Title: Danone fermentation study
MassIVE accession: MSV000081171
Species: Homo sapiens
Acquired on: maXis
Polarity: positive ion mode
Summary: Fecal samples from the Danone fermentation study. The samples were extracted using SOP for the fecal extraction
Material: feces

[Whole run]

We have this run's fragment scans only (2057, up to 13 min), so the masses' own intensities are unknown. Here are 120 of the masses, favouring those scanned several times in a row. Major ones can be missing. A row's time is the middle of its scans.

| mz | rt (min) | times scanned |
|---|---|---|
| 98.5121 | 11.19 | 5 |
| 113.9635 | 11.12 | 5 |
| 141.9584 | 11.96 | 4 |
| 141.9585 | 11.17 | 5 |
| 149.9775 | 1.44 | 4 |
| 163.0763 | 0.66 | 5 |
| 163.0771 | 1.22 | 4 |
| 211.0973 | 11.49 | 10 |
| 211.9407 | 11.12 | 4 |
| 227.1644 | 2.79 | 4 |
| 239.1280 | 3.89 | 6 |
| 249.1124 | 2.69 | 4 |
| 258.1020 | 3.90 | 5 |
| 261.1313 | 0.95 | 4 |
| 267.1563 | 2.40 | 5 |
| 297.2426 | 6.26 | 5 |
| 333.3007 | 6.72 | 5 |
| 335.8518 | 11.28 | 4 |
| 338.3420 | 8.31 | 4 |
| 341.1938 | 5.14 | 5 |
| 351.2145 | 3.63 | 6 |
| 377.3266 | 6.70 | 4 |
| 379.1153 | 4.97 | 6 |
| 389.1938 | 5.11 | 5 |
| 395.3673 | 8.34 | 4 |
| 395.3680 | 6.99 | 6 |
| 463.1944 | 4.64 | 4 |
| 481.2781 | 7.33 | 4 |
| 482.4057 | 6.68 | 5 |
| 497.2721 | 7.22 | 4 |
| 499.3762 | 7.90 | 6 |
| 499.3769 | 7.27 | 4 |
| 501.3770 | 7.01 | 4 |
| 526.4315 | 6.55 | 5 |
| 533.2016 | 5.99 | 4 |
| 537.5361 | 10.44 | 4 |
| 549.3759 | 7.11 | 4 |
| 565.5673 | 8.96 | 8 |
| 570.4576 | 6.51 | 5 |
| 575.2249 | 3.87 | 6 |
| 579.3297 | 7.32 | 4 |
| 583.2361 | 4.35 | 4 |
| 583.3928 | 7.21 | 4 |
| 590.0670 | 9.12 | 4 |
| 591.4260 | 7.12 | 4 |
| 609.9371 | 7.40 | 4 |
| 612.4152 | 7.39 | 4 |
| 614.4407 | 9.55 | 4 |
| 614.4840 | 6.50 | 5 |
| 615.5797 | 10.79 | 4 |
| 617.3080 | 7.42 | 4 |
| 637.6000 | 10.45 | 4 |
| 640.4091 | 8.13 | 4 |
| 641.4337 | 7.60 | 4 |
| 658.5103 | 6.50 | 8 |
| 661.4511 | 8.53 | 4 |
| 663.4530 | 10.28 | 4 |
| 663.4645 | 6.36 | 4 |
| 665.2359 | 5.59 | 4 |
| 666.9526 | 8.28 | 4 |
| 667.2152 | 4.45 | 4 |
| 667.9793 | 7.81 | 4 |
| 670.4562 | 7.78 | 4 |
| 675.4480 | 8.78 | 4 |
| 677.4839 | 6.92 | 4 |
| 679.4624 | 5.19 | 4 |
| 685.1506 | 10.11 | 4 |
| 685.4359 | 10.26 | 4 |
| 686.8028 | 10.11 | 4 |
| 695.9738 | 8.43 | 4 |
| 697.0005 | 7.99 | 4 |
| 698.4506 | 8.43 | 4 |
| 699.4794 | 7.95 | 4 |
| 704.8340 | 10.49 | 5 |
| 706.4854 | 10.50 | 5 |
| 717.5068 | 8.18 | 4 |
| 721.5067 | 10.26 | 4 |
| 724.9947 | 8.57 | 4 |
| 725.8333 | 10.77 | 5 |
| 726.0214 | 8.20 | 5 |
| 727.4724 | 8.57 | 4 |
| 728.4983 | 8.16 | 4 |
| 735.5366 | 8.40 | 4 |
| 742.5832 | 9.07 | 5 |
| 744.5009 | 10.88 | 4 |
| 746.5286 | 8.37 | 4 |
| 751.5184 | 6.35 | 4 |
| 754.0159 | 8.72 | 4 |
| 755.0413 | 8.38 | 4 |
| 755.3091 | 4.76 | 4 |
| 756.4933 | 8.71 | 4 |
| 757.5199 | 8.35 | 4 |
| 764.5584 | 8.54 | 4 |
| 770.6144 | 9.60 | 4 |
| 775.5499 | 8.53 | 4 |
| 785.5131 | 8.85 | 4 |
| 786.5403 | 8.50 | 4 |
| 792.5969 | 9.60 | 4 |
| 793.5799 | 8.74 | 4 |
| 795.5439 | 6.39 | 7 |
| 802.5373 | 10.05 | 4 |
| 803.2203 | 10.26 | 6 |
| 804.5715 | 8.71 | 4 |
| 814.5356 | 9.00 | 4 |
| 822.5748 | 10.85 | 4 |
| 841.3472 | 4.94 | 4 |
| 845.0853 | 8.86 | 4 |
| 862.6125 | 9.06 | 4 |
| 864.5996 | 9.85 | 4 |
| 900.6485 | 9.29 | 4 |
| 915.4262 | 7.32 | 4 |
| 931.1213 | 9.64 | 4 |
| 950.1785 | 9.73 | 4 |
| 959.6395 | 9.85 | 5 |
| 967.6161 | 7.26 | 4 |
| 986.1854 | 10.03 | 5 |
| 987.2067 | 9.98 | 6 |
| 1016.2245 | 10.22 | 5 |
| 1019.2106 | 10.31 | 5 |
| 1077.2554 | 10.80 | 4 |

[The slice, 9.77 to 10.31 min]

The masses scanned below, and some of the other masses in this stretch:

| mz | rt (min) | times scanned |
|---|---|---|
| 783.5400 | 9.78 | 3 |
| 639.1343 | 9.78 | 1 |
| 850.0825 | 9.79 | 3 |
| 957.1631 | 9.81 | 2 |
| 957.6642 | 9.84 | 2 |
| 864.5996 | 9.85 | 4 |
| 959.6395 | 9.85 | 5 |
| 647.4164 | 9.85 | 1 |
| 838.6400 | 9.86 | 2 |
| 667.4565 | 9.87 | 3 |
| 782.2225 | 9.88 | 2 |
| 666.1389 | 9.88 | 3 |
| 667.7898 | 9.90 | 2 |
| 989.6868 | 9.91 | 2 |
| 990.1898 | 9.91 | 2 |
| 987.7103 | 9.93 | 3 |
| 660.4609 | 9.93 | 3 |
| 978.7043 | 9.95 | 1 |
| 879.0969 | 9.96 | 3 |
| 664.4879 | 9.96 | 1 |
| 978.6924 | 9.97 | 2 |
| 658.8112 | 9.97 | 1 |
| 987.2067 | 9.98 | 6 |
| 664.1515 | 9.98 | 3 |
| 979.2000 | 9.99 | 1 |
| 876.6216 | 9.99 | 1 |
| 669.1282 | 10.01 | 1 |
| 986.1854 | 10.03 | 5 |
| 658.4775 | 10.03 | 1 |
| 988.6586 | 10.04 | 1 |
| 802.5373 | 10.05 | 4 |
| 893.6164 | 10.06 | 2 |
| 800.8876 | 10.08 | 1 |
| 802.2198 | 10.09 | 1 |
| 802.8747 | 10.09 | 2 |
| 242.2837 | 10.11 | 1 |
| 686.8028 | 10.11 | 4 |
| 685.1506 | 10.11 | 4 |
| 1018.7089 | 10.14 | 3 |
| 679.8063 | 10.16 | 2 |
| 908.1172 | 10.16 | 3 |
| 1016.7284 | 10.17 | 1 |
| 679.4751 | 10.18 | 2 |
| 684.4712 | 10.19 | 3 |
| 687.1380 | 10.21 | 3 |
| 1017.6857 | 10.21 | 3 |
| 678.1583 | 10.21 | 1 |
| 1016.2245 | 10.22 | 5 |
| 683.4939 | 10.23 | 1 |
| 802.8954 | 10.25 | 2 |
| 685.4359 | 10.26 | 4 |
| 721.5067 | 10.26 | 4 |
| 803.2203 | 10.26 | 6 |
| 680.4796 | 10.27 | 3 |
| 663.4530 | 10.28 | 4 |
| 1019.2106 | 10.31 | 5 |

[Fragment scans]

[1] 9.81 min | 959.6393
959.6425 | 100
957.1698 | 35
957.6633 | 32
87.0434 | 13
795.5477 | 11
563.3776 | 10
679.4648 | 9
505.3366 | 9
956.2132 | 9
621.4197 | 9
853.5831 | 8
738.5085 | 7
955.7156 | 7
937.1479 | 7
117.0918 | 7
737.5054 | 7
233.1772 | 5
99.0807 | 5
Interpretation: Small ions: 117.0918 C6H13O2+, 99.0807 C6H11O+, 87.0434 C4H7O2+. No formula scored well. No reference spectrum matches.

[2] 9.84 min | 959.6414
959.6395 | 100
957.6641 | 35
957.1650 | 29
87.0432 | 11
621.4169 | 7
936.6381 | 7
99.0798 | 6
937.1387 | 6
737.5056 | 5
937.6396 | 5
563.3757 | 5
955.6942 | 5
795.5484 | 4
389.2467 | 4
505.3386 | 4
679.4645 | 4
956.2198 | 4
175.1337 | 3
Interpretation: Small ions: 87.0432 C4H7O2+. No formula scored well. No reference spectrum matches.

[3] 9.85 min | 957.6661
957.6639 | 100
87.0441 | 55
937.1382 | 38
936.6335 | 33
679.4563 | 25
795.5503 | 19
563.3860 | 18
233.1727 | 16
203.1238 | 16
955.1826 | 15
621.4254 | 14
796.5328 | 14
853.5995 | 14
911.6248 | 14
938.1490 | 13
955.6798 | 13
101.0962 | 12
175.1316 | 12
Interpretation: Mass differences fit C2H6O to 911.6248. Small ions: 101.0962 C6H13O+, 87.0441 C4H7O2+. No formula scored well. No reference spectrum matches.

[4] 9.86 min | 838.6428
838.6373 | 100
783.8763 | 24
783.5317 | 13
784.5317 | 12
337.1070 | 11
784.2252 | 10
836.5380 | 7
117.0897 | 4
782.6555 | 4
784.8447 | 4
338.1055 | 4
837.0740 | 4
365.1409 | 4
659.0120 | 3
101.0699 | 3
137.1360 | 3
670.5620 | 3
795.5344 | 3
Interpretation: Best ion formula, uncertain: C46H89NNaO10+. This ion alone may not settle the call.

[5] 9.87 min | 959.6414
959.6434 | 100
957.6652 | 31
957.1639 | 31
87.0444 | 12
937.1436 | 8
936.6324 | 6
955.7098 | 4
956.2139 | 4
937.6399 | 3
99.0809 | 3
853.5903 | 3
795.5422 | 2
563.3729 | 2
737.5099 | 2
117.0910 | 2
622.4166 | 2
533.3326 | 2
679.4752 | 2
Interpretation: Small ions: 117.0910 C6H13O2+, 99.0809 C6H11O+, 87.0444 C4H7O2+. No formula scored well. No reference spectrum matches.

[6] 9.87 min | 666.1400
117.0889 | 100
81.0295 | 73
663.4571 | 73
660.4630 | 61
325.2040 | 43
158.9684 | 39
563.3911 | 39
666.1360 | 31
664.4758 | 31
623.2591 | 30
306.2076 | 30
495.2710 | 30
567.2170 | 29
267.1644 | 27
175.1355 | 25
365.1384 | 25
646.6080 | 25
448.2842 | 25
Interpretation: Likely inorganic or metal-containing ion. This scan alone may not settle the call.

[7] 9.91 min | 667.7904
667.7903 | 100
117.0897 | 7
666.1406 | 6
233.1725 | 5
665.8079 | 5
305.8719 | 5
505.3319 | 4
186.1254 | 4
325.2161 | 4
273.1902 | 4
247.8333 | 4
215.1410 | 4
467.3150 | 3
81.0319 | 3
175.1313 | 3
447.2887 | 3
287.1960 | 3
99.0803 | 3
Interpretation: Likely inorganic or metal-containing ion. This scan alone may not settle the call.

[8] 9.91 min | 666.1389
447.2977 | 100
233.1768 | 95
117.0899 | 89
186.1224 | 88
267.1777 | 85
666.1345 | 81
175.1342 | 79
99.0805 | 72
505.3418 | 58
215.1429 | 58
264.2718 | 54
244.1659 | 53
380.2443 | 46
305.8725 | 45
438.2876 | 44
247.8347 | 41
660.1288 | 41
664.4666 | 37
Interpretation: Likely inorganic or metal-containing ion. This scan alone may not settle the call.

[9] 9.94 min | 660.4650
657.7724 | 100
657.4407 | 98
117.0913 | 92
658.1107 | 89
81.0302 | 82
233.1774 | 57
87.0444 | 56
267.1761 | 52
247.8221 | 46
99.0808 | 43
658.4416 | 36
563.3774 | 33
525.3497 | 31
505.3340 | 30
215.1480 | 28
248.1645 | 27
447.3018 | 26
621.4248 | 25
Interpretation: Small ions: 117.0913 C6H13O2+, 99.0808 C6H11O+, 87.0444 C4H7O2+. No formula scored well. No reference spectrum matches.

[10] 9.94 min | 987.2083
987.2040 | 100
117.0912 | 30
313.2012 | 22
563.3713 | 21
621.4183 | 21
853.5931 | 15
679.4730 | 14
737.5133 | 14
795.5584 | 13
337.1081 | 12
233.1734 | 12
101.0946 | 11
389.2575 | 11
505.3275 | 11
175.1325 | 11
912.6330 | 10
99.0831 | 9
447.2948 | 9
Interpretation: Small ions: 117.0912 C6H13O2+. No formula scored well. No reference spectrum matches.

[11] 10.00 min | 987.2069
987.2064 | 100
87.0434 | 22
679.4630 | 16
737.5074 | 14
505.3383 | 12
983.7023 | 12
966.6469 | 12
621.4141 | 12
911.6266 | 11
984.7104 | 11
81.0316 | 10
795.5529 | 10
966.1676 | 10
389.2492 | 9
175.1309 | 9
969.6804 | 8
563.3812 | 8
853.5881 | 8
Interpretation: Small ions: 87.0434 C4H7O2+. No formula scored well. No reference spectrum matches.

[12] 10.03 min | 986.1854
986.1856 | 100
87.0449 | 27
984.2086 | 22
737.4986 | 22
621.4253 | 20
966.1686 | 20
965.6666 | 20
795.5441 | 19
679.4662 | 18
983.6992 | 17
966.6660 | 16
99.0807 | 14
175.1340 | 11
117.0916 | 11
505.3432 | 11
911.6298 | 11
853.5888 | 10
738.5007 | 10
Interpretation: Small ions: 117.0916 C6H13O2+, 99.0807 C6H11O+. No formula scored well. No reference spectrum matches.

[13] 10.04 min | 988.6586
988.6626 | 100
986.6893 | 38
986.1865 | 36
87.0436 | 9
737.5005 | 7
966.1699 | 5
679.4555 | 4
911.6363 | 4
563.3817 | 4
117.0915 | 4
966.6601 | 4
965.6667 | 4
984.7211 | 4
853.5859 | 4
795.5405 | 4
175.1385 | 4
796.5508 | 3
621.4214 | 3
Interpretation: Small ions: 117.0915 C6H13O2+, 87.0436 C4H7O2+. No formula scored well. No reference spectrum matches.

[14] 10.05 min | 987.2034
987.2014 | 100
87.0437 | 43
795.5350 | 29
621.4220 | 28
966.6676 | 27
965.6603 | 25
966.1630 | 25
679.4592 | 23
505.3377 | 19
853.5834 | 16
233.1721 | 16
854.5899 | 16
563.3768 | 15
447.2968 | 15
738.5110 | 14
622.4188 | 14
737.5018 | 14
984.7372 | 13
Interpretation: Small ions: 87.0437 C4H7O2+. No formula scored well. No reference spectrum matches.

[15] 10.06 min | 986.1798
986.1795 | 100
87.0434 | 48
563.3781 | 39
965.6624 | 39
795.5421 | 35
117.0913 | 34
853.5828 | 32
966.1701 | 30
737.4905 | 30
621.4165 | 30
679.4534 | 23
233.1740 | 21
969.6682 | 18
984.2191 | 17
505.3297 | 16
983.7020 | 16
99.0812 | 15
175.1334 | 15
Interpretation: Mass differences fit HF to 966.1701. Small ions: 117.0913 C6H13O2+, 99.0812 C6H11O+, 87.0434 C4H7O2+. No formula scored well. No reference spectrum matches.

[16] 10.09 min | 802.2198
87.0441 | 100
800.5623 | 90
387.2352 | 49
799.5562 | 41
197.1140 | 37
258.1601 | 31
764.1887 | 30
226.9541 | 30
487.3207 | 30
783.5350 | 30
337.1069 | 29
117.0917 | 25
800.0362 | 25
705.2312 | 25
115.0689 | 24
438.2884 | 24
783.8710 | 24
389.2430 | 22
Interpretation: Small ions: 117.0917 C6H13O2+, 87.0441 C4H7O2+. No formula scored well. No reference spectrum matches.

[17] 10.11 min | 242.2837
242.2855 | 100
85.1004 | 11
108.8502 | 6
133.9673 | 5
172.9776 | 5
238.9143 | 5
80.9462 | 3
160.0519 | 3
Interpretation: Composition C16H36N+; not identified further.

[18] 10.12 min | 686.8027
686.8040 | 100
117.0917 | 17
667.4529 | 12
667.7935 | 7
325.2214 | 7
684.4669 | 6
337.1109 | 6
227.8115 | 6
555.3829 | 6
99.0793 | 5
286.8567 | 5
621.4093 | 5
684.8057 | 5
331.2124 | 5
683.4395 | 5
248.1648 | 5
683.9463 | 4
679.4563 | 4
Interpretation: Small ions: 117.0917 C6H13O2+. No formula scored well. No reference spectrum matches.

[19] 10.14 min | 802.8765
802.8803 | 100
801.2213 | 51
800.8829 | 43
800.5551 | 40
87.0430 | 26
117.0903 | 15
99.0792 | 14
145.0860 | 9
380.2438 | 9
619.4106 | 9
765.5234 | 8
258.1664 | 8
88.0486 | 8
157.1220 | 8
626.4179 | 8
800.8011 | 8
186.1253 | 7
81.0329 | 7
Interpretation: Small ions: 145.0860 C7H13O3+, 87.0430 C4H7O2+. No formula scored well. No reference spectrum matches.

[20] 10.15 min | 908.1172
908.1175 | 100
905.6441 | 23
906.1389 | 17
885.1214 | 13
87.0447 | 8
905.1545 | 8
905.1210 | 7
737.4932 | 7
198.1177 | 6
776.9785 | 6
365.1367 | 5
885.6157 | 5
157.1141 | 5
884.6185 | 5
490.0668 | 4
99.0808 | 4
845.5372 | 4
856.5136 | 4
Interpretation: Small ions: 99.0808 C6H11O+, 87.0447 C4H7O2+. No formula scored well. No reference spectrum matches.

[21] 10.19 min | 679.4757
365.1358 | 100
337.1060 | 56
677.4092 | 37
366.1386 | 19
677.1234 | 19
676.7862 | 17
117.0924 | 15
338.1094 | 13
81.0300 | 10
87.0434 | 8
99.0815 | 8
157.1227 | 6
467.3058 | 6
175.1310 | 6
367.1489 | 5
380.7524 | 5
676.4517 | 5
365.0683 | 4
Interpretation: Small ions: 157.1227 C9H17O2+, 87.0434 C4H7O2+. No formula scored well. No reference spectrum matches.

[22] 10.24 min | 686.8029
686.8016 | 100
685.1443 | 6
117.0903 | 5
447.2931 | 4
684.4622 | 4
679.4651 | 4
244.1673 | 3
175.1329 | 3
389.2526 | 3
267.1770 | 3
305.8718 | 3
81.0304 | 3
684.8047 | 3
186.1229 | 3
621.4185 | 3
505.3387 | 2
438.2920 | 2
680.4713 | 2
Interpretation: No formula scored well. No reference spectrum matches.

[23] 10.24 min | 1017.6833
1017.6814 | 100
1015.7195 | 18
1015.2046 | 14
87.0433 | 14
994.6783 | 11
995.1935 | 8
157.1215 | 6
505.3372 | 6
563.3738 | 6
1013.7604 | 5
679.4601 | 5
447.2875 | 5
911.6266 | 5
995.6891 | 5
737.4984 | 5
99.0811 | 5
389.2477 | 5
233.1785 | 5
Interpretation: Small ions: 99.0811 C6H11O+, 87.0433 C4H7O2+. No formula scored well. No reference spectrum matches.

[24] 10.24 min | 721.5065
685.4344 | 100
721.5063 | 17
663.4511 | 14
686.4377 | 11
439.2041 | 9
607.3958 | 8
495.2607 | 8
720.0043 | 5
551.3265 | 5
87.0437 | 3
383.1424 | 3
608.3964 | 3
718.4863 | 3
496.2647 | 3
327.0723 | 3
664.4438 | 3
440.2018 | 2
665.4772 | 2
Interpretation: Best ion formula, uncertain: C44H70N2O4P+. This ion alone may not settle the call. Much of the strong signal is not assigned to this ion.

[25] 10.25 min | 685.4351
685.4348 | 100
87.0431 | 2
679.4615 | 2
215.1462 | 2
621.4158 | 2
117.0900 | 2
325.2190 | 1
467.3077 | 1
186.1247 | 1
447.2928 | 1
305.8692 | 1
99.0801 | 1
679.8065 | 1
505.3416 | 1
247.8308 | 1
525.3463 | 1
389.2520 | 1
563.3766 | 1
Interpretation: Best ion formula, uncertain: C42H63NaO4P+. This ion alone may not settle the call.

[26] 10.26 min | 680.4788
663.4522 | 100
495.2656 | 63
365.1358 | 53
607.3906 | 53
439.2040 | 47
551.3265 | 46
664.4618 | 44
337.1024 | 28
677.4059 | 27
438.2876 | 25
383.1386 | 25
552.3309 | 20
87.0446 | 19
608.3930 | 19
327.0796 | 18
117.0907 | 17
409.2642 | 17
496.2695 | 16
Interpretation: Best ion formula, uncertain: C42H67NO4P+. This scan alone may not settle the call.

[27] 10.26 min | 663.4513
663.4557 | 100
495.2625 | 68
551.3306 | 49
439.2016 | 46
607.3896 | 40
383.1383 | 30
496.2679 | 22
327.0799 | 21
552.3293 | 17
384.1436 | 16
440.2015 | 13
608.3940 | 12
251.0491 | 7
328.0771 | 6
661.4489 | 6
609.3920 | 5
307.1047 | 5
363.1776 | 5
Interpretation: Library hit: Tris(2,4-di-tert-butylphenyl)phosphate; C42H63O4P; [M+H]+; CC(C)(C)c1ccc(OP(=O)(Oc2ccc(C(C)(C)C)cc2C(C)(C)C)Oc2ccc(C(C)(C)C)cc2C(C)(C)C)c(C(C)(C)C)c1. (Organic acids and derivatives / Organic phosphoric acids and derivatives).
Peak formulas, by exact mass:
  663.4557: C42H64O4P+ (precursor)
  607.3896: C38H56O4P+ (loss of C4H8)
  551.3306: C34H48O4P+
  495.2625: C30H40O4P+
  439.2016: C26H32O4P+
  383.1383: C22H24O4P+

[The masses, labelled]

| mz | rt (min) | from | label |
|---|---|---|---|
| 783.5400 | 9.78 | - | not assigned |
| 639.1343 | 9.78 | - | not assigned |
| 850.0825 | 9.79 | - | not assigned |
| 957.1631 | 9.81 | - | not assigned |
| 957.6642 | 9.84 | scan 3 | not assigned |
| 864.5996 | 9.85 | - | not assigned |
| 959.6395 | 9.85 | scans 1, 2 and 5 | not assigned |
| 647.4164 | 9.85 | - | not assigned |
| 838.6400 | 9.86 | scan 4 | tentatively C46H89NNaO10+ |
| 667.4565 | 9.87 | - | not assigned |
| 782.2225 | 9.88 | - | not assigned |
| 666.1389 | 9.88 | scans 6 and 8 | probably an inorganic or metal-containing ion |
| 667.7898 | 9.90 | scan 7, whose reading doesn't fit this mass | not assigned |
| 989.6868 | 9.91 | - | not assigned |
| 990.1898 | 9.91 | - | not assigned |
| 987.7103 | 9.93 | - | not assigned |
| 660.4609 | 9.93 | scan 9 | not assigned |
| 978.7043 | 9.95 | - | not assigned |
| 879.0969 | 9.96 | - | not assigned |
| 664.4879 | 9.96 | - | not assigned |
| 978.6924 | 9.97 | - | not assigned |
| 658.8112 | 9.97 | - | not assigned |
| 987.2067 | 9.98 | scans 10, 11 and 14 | not assigned |
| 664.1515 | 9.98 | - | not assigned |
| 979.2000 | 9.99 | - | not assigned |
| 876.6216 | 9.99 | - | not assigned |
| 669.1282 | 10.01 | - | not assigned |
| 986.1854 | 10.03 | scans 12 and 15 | not assigned |
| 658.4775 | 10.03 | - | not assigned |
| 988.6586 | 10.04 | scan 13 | not assigned |
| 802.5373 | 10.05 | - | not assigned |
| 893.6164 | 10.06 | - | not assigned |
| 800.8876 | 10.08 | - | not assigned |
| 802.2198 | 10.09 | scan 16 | not assigned |
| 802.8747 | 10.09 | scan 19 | not assigned |
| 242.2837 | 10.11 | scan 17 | probably C16H36N+ |
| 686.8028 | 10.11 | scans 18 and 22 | not assigned |
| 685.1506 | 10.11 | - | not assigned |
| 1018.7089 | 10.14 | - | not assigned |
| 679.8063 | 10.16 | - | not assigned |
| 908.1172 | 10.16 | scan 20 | not assigned |
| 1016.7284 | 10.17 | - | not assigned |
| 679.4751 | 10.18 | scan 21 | not assigned |
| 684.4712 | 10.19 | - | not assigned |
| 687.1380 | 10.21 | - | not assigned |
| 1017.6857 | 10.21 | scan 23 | not assigned |
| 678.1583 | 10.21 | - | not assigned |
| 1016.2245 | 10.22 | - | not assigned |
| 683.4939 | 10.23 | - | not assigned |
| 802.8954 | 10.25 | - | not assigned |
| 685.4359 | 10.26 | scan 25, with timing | probably [M+Na]+ of the molecule that gives 663.4530 (putatively Tris(2,4-di-tert-butylphenyl)phosphate), usually a lab contaminant |
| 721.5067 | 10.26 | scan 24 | tentatively C44H70N2O4P+ (the spectrum may be mixed) |
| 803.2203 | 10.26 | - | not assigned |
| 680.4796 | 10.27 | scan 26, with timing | probably [M+NH4]+ of the molecule that gives 663.4530 (putatively Tris(2,4-di-tert-butylphenyl)phosphate), usually a lab contaminant |
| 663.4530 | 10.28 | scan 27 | putatively Tris(2,4-di-tert-butylphenyl)phosphate, C42H63O4P [M+H]+, usually a lab contaminant |
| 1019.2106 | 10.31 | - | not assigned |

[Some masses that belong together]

- At 10.28 min, 3 masses probably come from one molecule, putatively Tris(2,4-di-tert-butylphenyl)phosphate (C42H63O4P), usually a lab contaminant: 663.4530 [M+H]+, 685.4359 [M+Na]+ and 680.4796 [M+NH4]+.